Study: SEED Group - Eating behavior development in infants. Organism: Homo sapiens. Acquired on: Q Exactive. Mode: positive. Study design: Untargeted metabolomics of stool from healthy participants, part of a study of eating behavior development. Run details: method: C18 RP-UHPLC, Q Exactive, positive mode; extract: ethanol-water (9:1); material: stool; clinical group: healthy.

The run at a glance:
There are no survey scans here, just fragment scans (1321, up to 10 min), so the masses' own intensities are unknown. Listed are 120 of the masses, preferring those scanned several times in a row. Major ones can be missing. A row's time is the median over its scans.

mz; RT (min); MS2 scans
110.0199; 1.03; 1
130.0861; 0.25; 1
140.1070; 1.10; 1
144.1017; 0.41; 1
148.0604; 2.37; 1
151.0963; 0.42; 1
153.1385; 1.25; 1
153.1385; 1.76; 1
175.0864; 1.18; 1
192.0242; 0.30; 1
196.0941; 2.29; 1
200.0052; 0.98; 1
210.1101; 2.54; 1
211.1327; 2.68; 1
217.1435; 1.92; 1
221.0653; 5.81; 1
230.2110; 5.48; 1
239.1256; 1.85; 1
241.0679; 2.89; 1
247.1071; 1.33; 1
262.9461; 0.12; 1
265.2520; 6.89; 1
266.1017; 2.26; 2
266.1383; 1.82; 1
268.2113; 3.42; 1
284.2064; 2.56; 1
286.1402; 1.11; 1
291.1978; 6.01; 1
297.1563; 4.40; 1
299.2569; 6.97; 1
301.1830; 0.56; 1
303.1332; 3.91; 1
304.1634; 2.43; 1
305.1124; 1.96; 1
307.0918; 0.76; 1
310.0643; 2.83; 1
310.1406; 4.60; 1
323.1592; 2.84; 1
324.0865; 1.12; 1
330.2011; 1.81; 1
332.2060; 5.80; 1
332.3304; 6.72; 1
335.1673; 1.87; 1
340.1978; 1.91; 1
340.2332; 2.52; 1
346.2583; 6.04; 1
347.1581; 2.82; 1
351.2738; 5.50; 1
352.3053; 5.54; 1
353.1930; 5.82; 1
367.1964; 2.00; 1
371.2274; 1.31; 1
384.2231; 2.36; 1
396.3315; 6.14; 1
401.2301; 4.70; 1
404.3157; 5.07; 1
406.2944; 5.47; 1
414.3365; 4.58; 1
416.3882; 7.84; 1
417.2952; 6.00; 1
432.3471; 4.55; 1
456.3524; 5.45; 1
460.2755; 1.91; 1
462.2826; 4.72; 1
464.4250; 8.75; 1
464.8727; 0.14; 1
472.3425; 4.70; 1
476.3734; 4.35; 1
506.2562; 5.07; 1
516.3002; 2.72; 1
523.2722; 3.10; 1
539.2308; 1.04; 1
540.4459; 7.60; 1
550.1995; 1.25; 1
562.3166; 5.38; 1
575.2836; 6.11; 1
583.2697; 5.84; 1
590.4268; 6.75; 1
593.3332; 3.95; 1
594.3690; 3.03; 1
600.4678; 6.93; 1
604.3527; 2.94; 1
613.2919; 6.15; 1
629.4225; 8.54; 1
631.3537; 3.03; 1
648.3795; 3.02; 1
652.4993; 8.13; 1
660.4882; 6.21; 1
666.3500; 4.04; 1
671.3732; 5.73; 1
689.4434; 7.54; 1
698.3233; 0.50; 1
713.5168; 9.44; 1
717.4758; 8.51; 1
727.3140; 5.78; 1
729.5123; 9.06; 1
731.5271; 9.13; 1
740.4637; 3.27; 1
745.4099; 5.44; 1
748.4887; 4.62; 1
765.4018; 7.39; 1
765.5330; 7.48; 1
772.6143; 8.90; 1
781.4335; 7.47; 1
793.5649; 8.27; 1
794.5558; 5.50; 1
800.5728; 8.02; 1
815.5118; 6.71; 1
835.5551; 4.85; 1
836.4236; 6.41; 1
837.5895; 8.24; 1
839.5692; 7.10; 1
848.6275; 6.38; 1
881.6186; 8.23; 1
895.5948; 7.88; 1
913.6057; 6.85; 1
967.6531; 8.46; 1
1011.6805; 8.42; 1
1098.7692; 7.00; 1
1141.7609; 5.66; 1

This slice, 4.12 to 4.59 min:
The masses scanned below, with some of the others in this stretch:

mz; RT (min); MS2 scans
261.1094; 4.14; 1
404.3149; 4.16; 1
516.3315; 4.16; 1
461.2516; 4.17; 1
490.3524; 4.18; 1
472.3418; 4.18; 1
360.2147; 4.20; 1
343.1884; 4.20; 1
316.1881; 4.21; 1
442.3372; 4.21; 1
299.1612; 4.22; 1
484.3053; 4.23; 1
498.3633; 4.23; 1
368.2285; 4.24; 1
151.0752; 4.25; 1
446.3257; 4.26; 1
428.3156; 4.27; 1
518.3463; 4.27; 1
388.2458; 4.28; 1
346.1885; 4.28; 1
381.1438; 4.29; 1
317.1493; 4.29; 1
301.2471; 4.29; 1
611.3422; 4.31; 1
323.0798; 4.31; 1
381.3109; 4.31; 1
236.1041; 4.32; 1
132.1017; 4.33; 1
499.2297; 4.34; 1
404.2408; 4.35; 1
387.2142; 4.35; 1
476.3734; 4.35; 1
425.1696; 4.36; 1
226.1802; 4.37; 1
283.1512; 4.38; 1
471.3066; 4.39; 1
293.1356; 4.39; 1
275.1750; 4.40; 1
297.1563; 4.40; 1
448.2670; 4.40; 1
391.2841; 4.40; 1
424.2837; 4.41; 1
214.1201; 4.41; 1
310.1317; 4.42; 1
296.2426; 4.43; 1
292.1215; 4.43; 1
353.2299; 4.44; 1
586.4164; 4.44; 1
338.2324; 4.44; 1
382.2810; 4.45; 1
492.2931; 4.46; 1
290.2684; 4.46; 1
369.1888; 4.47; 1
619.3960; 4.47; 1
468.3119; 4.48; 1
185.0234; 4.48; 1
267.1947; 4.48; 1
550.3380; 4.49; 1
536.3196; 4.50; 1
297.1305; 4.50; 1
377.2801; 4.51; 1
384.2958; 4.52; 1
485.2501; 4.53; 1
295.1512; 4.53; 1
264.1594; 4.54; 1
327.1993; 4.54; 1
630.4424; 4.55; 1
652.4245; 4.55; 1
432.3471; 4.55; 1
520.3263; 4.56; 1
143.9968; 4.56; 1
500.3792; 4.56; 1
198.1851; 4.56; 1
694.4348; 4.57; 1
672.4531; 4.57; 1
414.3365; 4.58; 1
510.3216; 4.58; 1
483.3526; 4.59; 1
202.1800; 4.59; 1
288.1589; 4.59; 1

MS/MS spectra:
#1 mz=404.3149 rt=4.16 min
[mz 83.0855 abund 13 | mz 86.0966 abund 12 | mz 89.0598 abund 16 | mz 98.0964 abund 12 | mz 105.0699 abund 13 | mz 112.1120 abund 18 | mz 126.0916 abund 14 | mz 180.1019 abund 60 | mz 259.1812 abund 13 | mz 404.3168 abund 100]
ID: Ion formula probably C25H42NO3+.
Peak formulas, by exact mass: 83.0855: C6H11+; 86.0966: C5H12N+; 98.0964: C6H12N+; 105.0699: C8H9+; 112.1120: C7H14N+; 126.0916: C7H12NO+; 180.1019: C10H14NO2+; 404.3168: precursor

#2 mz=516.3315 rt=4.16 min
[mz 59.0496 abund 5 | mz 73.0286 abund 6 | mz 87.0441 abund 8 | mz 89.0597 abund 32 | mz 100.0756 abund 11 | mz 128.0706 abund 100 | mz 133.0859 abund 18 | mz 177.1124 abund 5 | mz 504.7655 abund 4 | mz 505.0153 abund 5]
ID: Formula candidates: C30H46NO6+, score 0.69. Assuming C30H46NO6+: assigned product ions: 128.0706 C6H10NO2+, 100.0756 C5H10NO+, 87.0441 C4H7O2+, 73.0286 C3H5O2+, 59.0496 C3H7O+. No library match.

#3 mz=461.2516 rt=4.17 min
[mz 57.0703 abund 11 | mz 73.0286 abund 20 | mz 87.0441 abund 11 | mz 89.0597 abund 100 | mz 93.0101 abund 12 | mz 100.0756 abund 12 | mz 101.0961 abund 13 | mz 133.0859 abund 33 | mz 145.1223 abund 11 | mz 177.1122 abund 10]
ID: C26H37O7+; most likely C26H36O7 as [M+H]+. No structure assigned. A better scan would help confirm this.
Peak formulas, by exact mass: 57.0703: C4H9+; 73.0286: C3H5O2+; 87.0441: C4H7O2+; 101.0961: C6H13O+; 145.1223: C8H17O2+

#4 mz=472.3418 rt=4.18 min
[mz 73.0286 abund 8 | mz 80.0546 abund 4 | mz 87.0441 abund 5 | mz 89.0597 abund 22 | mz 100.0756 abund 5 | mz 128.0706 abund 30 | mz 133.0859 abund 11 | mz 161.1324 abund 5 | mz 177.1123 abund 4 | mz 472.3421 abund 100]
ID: Ion formula probably C29H46NO4+.
Peak formulas, by exact mass: 73.0286: C3H5O2+; 87.0441: C4H7O2+; 100.0756: C5H10NO+; 128.0706: C6H10NO2+; 161.1324: C12H17+; 472.3421: precursor

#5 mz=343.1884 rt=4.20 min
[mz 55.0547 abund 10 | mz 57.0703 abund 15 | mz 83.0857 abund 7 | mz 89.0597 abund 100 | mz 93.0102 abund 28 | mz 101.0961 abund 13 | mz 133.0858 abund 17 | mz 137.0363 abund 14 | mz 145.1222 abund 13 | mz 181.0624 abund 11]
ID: Ion formula probably C14H32O7P+. The call may need more than this one scan.
Peak formulas, by exact mass: 55.0547: C4H7+; 57.0703: C4H9+; 83.0857: C6H11+; 89.0597: C4H9O2+; 101.0961: C6H13O+; 137.0363: C4H10O3P+; 145.1222: C8H17O2+; 181.0624: C6H14O4P+
Structure candidates for C14H31O7P [M+H]+, most likely first: bis(2-butoxyethyl) 2-hydroxyethyl phosphate, CCCCOCCOP(=O)(OCCO)OCCOCCCC (12%); something else (88%)

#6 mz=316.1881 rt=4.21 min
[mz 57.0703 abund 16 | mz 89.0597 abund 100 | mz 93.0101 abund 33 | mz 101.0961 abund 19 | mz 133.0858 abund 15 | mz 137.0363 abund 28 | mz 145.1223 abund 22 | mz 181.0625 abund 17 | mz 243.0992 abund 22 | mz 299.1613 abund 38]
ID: Neutral losses: NH3 to 299.1613. Fragments with one fitting formula: 145.1223 C8H17O2+, 101.0961 C6H13O+, 89.0597 C4H9O2+, 57.0703 C4H9+. No formula scored well. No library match.

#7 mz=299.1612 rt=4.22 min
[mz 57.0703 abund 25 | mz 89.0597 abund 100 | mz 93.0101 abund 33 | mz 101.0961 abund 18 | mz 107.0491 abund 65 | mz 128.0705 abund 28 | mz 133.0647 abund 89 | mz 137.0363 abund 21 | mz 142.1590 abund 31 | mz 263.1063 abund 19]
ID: Fragments with one fitting formula: 142.1590 C9H20N+, 107.0491 C7H7O+, 101.0961 C6H13O+, 89.0597 C4H9O2+, 57.0703 C4H9+. No formula scored well. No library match.

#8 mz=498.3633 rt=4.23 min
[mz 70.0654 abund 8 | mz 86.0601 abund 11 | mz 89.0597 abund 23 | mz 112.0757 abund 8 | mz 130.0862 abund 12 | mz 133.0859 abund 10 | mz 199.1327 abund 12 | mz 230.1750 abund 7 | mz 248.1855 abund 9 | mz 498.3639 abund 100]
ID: Formula candidates: C24H52NO9+, score 0.70. Assuming C24H52NO9+: fragments: 248.1855 C12H26NO4+, 230.1750 C12H24NO3+, 199.1327 C11H19O3+, 130.0862 C6H12NO2+, 112.0757 C6H10NO+, 89.0597 C4H9O2+, 86.0601 C4H8NO+, 70.0654 C4H8N+. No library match.

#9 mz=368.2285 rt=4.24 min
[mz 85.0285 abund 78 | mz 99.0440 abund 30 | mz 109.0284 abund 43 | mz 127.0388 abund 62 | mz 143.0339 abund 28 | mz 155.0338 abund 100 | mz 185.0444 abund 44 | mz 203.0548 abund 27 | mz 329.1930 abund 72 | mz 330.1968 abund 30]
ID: Ion formula probably C16H34NO8+.
Peak formulas, by exact mass: 85.0285: C4H5O2+; 99.0440: C5H7O2+; 109.0284: C6H5O2+; 127.0388: C6H7O3+; 143.0339: C6H7O4+; 155.0338: C7H7O4+; 185.0444: C8H9O5+

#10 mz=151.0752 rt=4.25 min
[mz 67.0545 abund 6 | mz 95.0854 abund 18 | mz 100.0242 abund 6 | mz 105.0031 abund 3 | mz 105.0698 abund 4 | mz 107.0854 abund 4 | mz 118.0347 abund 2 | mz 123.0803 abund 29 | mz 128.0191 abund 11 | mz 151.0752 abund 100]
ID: Ion formula C9H11O2+; adduct and structure open.
Peak formulas, by exact mass: 67.0545: C5H7+ (loss of C4H4O2); 95.0854: C7H11+ (loss of C2O2); 105.0698: C8H9+ (loss of CH2O2); 107.0854: C8H11+ (loss of CO2); 123.0803: C8H11O+ (loss of CO); 151.0752: precursor

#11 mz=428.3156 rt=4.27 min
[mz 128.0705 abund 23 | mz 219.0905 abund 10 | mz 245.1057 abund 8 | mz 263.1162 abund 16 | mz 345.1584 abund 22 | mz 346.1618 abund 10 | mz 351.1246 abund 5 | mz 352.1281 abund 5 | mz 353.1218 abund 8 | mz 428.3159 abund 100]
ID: Ion formula probably C27H42NO3+.

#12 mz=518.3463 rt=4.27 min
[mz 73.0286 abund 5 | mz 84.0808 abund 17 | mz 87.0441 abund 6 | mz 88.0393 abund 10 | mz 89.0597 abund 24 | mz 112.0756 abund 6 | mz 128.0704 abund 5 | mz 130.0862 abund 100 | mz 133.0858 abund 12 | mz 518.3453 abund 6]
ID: The ion is best explained as C30H48NO6+.
Peak formulas, by exact mass: 73.0286: C3H5O2+; 84.0808: C5H10N+; 87.0441: C4H7O2+; 88.0393: C3H6NO2+; 112.0756: C6H10NO+; 128.0704: C6H10NO2+; 130.0862: C6H12NO2+; 518.3453: precursor

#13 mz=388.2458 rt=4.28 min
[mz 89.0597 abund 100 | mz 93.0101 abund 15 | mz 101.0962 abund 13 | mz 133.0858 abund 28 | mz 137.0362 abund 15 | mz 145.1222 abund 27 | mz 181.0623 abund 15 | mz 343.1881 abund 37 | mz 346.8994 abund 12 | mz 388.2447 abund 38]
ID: Neutral losses: C2H7N to 343.1881. Fragments with one fitting formula: 101.0962 C6H13O+, 89.0597 C4H9O2+. No formula scored well. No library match.

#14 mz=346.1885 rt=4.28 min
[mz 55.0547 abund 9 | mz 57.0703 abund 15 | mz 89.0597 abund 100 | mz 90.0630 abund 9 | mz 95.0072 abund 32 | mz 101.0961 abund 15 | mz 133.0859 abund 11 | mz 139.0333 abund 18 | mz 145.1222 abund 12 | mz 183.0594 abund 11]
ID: Fragments with one fitting formula: 145.1222 C8H17O2+, 101.0961 C6H13O+, 89.0597 C4H9O2+, 57.0703 C4H9+, 55.0547 C4H7+. No formula scored well. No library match.

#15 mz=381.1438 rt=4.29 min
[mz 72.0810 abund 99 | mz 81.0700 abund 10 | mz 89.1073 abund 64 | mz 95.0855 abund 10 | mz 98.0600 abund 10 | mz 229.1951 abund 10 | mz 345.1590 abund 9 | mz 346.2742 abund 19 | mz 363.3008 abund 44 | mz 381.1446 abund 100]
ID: Fragments with one fitting formula: 98.0600 C5H8NO+, 95.0855 C7H11+, 89.1073 C4H13N2+, 81.0700 C6H9+, 72.0810 C4H10N+. No formula scored well. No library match.

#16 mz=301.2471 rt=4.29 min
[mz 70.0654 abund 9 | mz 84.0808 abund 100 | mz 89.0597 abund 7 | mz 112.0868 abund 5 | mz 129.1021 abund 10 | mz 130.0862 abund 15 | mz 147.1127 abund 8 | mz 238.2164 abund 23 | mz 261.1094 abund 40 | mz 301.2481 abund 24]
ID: C16H33N2O3+; most likely C16H32N2O3 as [M+H]+. No structure assigned. Likely class: Carboxylic acids and derivatives.
Peak formulas, by exact mass: 70.0654: C4H8N+; 84.0808: C5H10N+; 129.1021: C6H13N2O+; 130.0862: C6H12NO2+; 147.1127: C6H15N2O2+; 238.2164: C15H28NO+ (loss of CH5NO2); 301.2481: precursor

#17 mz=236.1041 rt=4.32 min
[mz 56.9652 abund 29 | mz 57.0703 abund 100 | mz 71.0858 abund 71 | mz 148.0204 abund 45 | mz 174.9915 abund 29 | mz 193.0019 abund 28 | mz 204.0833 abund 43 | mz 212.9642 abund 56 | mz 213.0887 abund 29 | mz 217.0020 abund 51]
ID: Fragments with one fitting formula: 71.0858 C5H11+, 57.0703 C4H9+. No formula scored well. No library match.

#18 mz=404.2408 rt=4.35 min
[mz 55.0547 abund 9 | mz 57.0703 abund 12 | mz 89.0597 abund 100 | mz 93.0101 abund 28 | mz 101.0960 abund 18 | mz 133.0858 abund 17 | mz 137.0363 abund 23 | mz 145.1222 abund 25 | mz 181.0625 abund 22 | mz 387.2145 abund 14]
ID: Neutral losses: NH3 to 387.2145. Fragments with one fitting formula: 145.1222 C8H17O2+, 101.0960 C6H13O+, 89.0597 C4H9O2+, 57.0703 C4H9+, 55.0547 C4H7+. No formula scored well. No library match.

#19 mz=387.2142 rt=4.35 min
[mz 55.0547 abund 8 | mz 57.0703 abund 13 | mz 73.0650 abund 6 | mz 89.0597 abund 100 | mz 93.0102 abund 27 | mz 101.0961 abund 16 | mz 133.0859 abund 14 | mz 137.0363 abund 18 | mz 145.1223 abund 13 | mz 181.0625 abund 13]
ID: Ion formula probably C16H36O8P+.
Peak formulas, by exact mass: 55.0547: C4H7+; 57.0703: C4H9+; 73.0650: C4H9O+; 89.0597: C4H9O2+; 101.0961: C6H13O+; 137.0363: C4H10O3P+; 145.1223: C8H17O2+; 181.0625: C6H14O4P+
Structure candidates for C16H35O8P [M+H]+, most likely first: bis[2-(2-butoxyethoxy)ethyl] hydrogen phosphate, CCCCOCCOCCOP(=O)(O)OCCOCCOCCCC (20%); CCCCOCCOCCOP(=O)(O)OCCCCOCCCCO (7%); something else (73%)

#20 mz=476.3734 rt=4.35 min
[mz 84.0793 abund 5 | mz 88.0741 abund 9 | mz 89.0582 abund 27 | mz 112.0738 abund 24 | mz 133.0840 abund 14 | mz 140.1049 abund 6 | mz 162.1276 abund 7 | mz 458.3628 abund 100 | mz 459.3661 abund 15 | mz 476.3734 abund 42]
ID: Ion formula C29H50NO4+; adduct and structure open. A better scan would help confirm this.
Peak formulas, by exact mass: 162.1276: C11H16N+; 458.3628: C29H48NO3+ (loss of H2O); 476.3734: precursor

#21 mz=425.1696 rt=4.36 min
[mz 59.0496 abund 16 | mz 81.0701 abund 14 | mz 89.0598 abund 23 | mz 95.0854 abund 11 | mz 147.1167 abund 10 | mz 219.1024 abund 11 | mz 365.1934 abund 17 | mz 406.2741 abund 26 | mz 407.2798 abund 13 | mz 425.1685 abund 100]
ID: Fragments with one fitting formula: 147.1167 C11H15+, 95.0854 C7H11+, 89.0598 C4H9O2+, 81.0701 C6H9+, 59.0496 C3H7O+. No formula scored well. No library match.

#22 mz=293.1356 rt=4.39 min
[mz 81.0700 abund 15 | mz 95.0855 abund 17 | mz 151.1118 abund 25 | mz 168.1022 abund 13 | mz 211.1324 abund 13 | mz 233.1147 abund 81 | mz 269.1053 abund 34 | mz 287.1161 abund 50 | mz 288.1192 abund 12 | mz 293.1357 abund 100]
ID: Ion formula C14H22NaO5+; adduct and structure open.
Peak formulas, by exact mass: 81.0700: C6H9+; 95.0855: C7H11+; 151.1118: C10H15O+; 211.1324: C12H19O3+ (loss of C2H3NaO2); 233.1147: C12H18NaO3+ (loss of C2H4O2); 293.1357: precursor
Structure candidates for C14H22O5 [M+Na]+, most likely first: CC(=O)OC1OC2(C)CCC3C(C)CCCC13OO2 (11%); something else (89%)

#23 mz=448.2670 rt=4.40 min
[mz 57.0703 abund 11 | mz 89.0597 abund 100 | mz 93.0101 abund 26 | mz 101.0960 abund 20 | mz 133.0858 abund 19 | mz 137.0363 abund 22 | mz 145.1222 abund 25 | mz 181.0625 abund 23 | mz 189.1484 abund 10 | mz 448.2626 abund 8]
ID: Fragments with one fitting formula: 145.1222 C8H17O2+, 101.0960 C6H13O+, 89.0597 C4H9O2+, 57.0703 C4H9+. No formula scored well. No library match.

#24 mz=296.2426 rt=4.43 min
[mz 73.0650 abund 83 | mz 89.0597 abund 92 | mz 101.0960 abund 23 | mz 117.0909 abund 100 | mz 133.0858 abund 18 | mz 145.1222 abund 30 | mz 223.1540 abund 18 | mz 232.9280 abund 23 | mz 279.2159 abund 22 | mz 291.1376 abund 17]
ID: Ion formula probably C14H34NO5+.
Peak formulas, by exact mass: 73.0650: C4H9O+; 89.0597: C4H9O2+; 101.0960: C6H13O+; 117.0909: C6H13O2+; 145.1222: C8H17O2+; 223.1540: C10H23O5+ (loss of C4H11N); 279.2159: C14H31O5+ (loss of NH3)

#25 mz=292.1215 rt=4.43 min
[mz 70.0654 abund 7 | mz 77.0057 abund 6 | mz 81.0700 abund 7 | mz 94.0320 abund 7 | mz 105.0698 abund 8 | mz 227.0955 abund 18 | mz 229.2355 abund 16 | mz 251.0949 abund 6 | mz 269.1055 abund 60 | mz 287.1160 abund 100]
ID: Fragments with one fitting formula: 105.0698 C8H9+, 81.0700 C6H9+, 70.0654 C4H8N+. No formula scored well. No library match.

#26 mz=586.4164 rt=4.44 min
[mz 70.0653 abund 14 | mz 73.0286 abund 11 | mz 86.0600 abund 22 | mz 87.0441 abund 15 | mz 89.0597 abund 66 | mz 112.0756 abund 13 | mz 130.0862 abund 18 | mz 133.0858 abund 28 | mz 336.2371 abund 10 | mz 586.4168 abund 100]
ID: Fragments with one fitting formula: 130.0862 C6H12NO2+, 89.0597 C4H9O2+, 87.0441 C4H7O2+, 86.0600 C4H8NO+, 73.0286 C3H5O2+, 70.0653 C4H8N+. Formula candidates: C28H60NO11+, score 0.18. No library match.

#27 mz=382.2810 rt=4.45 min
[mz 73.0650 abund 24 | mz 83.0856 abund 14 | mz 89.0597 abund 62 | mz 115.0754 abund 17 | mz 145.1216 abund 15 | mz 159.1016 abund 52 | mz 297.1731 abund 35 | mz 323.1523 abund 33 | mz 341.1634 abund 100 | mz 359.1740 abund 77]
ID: Ion formula probably C18H40NO7+. A better scan would help confirm this.
Peak formulas, by exact mass: 73.0650: C4H9O+; 83.0856: C6H11+; 89.0597: C4H9O2+; 115.0754: C6H11O2+; 145.1216: C8H17O2+; 159.1016: C8H15O3+

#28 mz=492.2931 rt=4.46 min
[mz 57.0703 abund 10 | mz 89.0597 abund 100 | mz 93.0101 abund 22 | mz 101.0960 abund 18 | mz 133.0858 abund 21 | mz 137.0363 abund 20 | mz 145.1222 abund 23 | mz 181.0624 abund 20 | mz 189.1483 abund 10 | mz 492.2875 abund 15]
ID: Fragments with one fitting formula: 89.0597 C4H9O2+, 57.0703 C4H9+. Formula candidates: C25H43NNaO7+, score 0.15. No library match.

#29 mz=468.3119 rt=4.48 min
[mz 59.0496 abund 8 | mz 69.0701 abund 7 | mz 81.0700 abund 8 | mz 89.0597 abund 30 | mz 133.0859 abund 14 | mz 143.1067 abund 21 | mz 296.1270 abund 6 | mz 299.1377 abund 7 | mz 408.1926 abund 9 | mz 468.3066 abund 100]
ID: Fragments with one fitting formula: 143.1067 C8H15O2+, 89.0597 C4H9O2+, 81.0700 C6H9+, 69.0701 C5H9+, 59.0496 C3H7O+. No formula scored well. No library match.

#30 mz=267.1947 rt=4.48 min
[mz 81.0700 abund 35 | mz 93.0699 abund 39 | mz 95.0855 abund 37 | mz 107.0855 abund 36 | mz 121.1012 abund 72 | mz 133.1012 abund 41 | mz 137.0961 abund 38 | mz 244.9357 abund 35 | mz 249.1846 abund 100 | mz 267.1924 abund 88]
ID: Neutral losses: H2O to 249.1846. Fragments with one fitting formula: 137.0961 C9H13O+, 121.1012 C9H13+, 107.0855 C8H11+, 95.0855 C7H11+, 93.0699 C7H9+, 81.0700 C6H9+. No formula scored well. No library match.

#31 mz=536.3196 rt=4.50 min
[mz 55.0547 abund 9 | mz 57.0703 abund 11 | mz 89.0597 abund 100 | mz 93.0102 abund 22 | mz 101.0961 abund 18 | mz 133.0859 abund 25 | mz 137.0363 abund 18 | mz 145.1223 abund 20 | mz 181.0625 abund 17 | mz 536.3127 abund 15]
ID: Ion formula probably C29H46NO8+. A better scan would help confirm this.
Peak formulas, by exact mass: 55.0547: C4H7+; 57.0703: C4H9+; 101.0961: C6H13O+; 145.1223: C8H17O2+

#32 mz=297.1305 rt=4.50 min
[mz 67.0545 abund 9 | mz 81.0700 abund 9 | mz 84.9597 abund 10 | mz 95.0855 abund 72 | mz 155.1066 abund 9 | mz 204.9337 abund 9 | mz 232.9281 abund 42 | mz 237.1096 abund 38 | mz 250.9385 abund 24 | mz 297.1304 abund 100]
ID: C13H22NaO6+; most likely C13H22O6 as [M+Na]+. No structure assigned. Likely class: Carboxylic acids and derivatives.
Peak formulas, by exact mass: 67.0545: C5H7+; 81.0700: C6H9+; 95.0855: C7H11+; 155.1066: C9H15O2+; 237.1096: C11H18NaO4+ (loss of C2H4O2); 297.1304: precursor
Structure candidates for C13H22O6 [M+Na]+, most likely first: 2,2-bis(acetyloxymethyl)pentyl acetate, CCCC(COC(C)=O)(COC(C)=O)COC(C)=O (14%); 4,7-diacetyloxyheptyl acetate, CC(=O)OCCCC(CCCOC(C)=O)OC(C)=O (6%); (3,5-diacetyloxy-2,4-dimethylpentyl) acetate, CC(=O)OCC(C)C(OC(C)=O)C(C)COC(C)=O (6%); CCCCC(OC(C)=O)C(COC(C)=O)OC(C)=O (in silico) (6%); something else (68%)

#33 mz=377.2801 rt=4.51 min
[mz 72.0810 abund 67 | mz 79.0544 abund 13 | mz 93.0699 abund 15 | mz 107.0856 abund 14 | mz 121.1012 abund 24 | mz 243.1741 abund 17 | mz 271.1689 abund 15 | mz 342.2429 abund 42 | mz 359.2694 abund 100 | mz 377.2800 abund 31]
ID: C22H37N2O3+; most likely C22H36N2O3 as [M+H]+. No structure assigned.
Peak formulas, by exact mass: 72.0810: C4H10N+; 79.0544: C6H7+; 93.0699: C7H9+; 107.0856: C8H11+; 121.1012: C9H13+; 243.1741: C17H23O+; 342.2429: C22H32NO2+ (loss of H2O + NH3); 359.2694: C22H35N2O2+ (loss of H2O); 377.2800: precursor

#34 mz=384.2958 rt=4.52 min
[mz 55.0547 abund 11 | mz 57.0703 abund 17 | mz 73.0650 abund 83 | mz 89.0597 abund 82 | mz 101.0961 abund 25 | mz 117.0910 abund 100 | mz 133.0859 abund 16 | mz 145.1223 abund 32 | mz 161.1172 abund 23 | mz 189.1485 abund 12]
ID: Fragments with one fitting formula: 161.1172 C8H17O3+, 145.1223 C8H17O2+, 117.0910 C6H13O2+, 101.0961 C6H13O+, 89.0597 C4H9O2+, 73.0650 C4H9O+, 57.0703 C4H9+, 55.0547 C4H7+. No formula scored well. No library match.

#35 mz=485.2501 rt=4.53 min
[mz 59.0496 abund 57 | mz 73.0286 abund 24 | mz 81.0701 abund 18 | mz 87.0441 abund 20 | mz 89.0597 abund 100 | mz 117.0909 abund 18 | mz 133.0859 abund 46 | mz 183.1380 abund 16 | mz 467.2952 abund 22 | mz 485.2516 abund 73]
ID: Fragments with one fitting formula: 89.0597 C4H9O2+, 87.0441 C4H7O2+, 81.0701 C6H9+, 73.0286 C3H5O2+, 59.0496 C3H7O+. No formula scored well. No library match.

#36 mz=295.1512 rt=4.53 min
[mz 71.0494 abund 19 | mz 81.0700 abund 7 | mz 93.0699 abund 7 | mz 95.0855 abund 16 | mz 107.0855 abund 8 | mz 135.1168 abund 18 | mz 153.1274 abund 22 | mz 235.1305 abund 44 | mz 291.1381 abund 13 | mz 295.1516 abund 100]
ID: C14H24NaO5+; most likely C14H24O5 as [M+Na]+. No structure assigned. A better scan would help confirm this.
Peak formulas, by exact mass: 71.0494: C4H7O+; 81.0700: C6H9+; 93.0699: C7H9+; 95.0855: C7H11+; 107.0855: C8H11+; 135.1168: C10H15+; 153.1274: C10H17O+; 235.1305: C12H20NaO3+ (loss of C2H4O2); 295.1516: precursor

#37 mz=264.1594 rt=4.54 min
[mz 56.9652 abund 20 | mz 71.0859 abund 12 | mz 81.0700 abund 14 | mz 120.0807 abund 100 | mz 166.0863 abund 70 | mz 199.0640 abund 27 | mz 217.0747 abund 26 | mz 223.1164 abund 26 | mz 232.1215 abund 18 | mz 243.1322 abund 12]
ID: Tentatively Phe-C6:0, CCCCCC(=O)NC(Cc1ccccc1)C(=O)O (C15H21NO3, [M+H]+). Likely class: Carboxylic acids and derivatives.
Peak formulas, by exact mass: 71.0859: C5H11+; 81.0700: C6H9+; 120.0807: C8H10N+; 166.0863: C9H12NO2+ (loss of C6H10O)
Structure candidates for C15H21NO3 [M+H]+, most likely first: Phe-C6:0, CCCCCC(=O)NC(Cc1ccccc1)C(=O)O (52%); 2-(4-methylpentanoylamino)-3-phenylpropanoic acid, CC(C)CCC(=O)NC(Cc1ccccc1)C(=O)O (6%); something else (42%)

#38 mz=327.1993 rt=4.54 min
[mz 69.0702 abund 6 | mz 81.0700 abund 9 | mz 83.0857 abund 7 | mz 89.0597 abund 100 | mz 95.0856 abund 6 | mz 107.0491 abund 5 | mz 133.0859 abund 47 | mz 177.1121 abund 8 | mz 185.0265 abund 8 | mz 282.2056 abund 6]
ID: Tentatively heptaethylene glycol, OCCOCCOCCOCCOCCOCCOCCO (C14H30O8, [M+H]+).
Peak formulas, by exact mass: 69.0702: C5H9+; 81.0700: C6H9+; 83.0857: C6H11+; 89.0597: C4H9O2+; 95.0856: C7H11+; 107.0491: C7H7O+; 177.1121: C8H17O4+
Structure candidates for C14H30O8 [M+H]+, most likely first: heptaethylene glycol, OCCOCCOCCOCCOCCOCCOCCO (68%); something else (32%)

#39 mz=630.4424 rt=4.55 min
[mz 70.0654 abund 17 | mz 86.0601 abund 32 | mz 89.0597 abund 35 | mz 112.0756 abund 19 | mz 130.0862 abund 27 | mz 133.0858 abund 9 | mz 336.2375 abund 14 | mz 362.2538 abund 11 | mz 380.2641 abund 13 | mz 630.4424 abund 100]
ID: Fragments with one fitting formula: 130.0862 C6H12NO2+, 89.0597 C4H9O2+, 86.0601 C4H8NO+, 70.0654 C4H8N+. Formula candidates: C30H64NO12+, score 0.41. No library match.

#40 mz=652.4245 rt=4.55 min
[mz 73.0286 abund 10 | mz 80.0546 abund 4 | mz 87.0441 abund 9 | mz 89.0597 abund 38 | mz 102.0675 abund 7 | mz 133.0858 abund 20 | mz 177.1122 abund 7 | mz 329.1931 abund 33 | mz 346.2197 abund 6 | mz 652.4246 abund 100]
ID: Fragments with one fitting formula: 89.0597 C4H9O2+, 87.0441 C4H7O2+, 73.0286 C3H5O2+. No formula scored well. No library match.

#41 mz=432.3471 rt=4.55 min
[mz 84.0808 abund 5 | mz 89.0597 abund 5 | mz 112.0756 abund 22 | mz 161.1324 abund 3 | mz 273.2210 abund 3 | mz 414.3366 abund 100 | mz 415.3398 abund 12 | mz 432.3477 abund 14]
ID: Tentatively CC1CNC2C(C)C3C(CC4C5CCC6CC(O)CCC6(C)C5CCC43C)OC2(O)C1 or a related isomer (C27H45NO3, [M+H]+). Likely class: Steroids and steroid derivatives.
Peak formulas, by exact mass: 84.0808: C5H10N+; 112.0756: C6H10NO+; 414.3366: C27H44NO2+ (loss of H2O); 432.3477: precursor
Structure candidates for C27H45NO3 [M+H]+, most likely first: CC1CNC2C(C)C3C(CC4C5CCC6CC(O)CCC6(C)C5CCC43C)OC2(O)C1 (35%); CC1CNC2(CC1O)OC1CC3C4CCC5CC(O)CCC5(C)C4CCC3(C)C1C2C (6%); Peimine, CC1CCC2N(C1)CC1C3CC4C(CC(O)C5CC(O)CCC54C)C3CCC1C2(C)O (3%); something else (56%)

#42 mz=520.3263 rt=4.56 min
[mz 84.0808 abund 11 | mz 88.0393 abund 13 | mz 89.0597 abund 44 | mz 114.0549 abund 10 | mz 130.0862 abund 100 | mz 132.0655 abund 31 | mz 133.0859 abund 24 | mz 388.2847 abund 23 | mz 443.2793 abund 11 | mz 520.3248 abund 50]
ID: Ion formula C29H46NO7+; adduct and structure open. Likely class: Steroids and steroid derivatives. A better scan would help confirm this.
Peak formulas, by exact mass: 84.0808: C5H10N+; 88.0393: C3H6NO2+; 114.0549: C5H8NO2+; 130.0862: C6H12NO2+; 132.0655: C5H10NO3+; 388.2847: C24H38NO3+; 443.2793: C27H39O5+ (loss of C2H7NO2); 520.3248: precursor

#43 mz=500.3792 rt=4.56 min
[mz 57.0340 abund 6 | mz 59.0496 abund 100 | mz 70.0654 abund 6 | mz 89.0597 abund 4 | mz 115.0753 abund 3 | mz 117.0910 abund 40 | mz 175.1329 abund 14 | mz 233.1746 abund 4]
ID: [M+NH4]+ of C24H50O9, probably PPG (8), CC(O)COC(C)COC(C)COC(C)COC(C)COC(C)COC(C)COC(C)CO.
Peak formulas, by exact mass: 57.0340: C3H5O+; 59.0496: C3H7O+; 117.0910: C6H13O2+; 175.1329: C9H19O3+; 233.1746: C12H25O4+
Structure candidates for C24H50O9 [M+NH4]+, most likely first: PPG (8), CC(O)COC(C)COC(C)COC(C)COC(C)COC(C)COC(C)COC(C)CO (72%); CC(O)COC(C)COC(C)COC(C)COCC(C)OCC(C)OCC(C)OCC(C)O (6%); something else (22%)

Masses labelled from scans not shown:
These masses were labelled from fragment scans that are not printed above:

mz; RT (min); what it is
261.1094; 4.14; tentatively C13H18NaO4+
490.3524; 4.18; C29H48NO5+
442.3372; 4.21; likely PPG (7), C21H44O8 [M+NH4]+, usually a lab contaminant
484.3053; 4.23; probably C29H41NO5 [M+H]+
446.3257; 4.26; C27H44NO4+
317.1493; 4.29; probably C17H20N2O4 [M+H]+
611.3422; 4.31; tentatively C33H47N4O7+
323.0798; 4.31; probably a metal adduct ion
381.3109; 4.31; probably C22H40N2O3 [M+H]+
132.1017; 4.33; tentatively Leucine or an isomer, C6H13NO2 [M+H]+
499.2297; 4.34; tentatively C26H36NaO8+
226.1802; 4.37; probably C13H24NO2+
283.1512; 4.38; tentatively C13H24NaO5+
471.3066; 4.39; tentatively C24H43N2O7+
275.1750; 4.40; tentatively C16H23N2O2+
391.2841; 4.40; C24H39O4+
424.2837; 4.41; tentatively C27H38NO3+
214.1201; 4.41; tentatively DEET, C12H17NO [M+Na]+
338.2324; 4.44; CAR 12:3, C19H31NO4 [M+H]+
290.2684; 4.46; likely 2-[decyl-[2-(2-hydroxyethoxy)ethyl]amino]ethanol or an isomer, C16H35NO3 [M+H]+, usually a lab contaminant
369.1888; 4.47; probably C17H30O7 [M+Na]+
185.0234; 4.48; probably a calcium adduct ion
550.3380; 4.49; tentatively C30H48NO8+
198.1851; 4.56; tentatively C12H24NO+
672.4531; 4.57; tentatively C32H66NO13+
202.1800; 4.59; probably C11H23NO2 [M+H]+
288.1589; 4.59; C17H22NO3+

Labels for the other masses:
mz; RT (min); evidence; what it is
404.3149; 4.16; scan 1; tentatively C25H42NO3+
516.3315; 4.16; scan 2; unassigned
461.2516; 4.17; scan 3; probably C26H36O7 [M+H]+
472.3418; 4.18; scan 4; tentatively C29H46NO4+
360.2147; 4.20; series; probably a PEG-type polymer or detergent, in a series with steps of C2H4O
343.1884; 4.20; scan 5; tentatively C14H32O7P+
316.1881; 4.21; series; probably a PEG-type polymer or detergent, in a series with steps of C2H4O
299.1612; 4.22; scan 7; unassigned
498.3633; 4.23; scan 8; unassigned
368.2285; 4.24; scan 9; tentatively C16H34NO8+
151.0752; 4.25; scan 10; C9H11O2+
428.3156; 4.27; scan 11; tentatively C27H42NO3+
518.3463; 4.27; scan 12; C30H48NO6+
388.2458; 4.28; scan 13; unassigned
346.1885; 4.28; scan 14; unassigned
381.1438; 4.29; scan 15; unassigned
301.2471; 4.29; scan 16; probably C16H32N2O3 [M+H]+
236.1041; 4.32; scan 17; unassigned
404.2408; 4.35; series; probably a PEG-type polymer or detergent, in a series with steps of C2H4O
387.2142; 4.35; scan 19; tentatively C16H36O8P+
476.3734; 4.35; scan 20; probably C29H50NO4+
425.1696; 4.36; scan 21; unassigned
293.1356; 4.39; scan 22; C14H22NaO5+
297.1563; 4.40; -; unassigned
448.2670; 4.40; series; probably a PEG-type polymer or detergent, in a series with steps of C2H4O
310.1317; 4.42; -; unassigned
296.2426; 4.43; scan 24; tentatively C14H34NO5+
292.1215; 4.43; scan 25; unassigned
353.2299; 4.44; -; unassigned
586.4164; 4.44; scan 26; unassigned
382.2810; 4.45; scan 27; tentatively C18H40NO7+
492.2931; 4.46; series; probably a PEG-type polymer or detergent, in a series with steps of C2H4O
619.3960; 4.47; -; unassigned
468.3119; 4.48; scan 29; unassigned
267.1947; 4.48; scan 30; unassigned
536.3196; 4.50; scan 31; tentatively C29H46NO8+, in a PEG-type series, so probably a contaminant
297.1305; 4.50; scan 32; probably C13H22O6 [M+Na]+
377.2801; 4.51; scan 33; probably C22H36N2O3 [M+H]+
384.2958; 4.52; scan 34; unassigned
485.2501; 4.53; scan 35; unassigned
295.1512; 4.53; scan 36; probably C14H24O5 [M+Na]+
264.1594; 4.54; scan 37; tentatively Phe-C6:0, C15H21NO3 [M+H]+
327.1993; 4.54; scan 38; tentatively heptaethylene glycol, C14H30O8 [M+H]+, usually a lab contaminant
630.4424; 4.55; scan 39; unassigned
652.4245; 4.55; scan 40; unassigned
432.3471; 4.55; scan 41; tentatively CC1CNC2C(C)C3C(CC4C5CCC6CC(O)CCC6(C)C5CCC43C)OC2(O)C1 or an isomer, C27H45NO3 [M+H]+
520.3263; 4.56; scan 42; probably C29H46NO7+
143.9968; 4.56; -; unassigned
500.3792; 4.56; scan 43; likely PPG (8), C24H50O9 [M+NH4]+, usually a lab contaminant
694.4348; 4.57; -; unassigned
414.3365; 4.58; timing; probably [M+H-H2O]+ of the molecule that gives 432.3471 (C27H45NO3)
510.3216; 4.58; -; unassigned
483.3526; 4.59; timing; probably [M+H]+ of the molecule that gives 500.3792 (likely PPG (8)), usually a lab contaminant

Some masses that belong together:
- At 4.55 min, 2 masses probably come from one molecule, tentatively CC1CNC2C(C)C3C(CC4C5CCC6CC(O)CCC6(C)C5CCC43C)OC2(O)C1 or an isomer (C27H45NO3): 432.3471 [M+H]+ and 414.3365 [M+H-H2O]+.
- At 4.56 min, 2 masses probably come from one molecule, likely PPG (8) (C24H50O9), usually a lab contaminant: 500.3792 [M+NH4]+ and 483.3526 [M+H]+.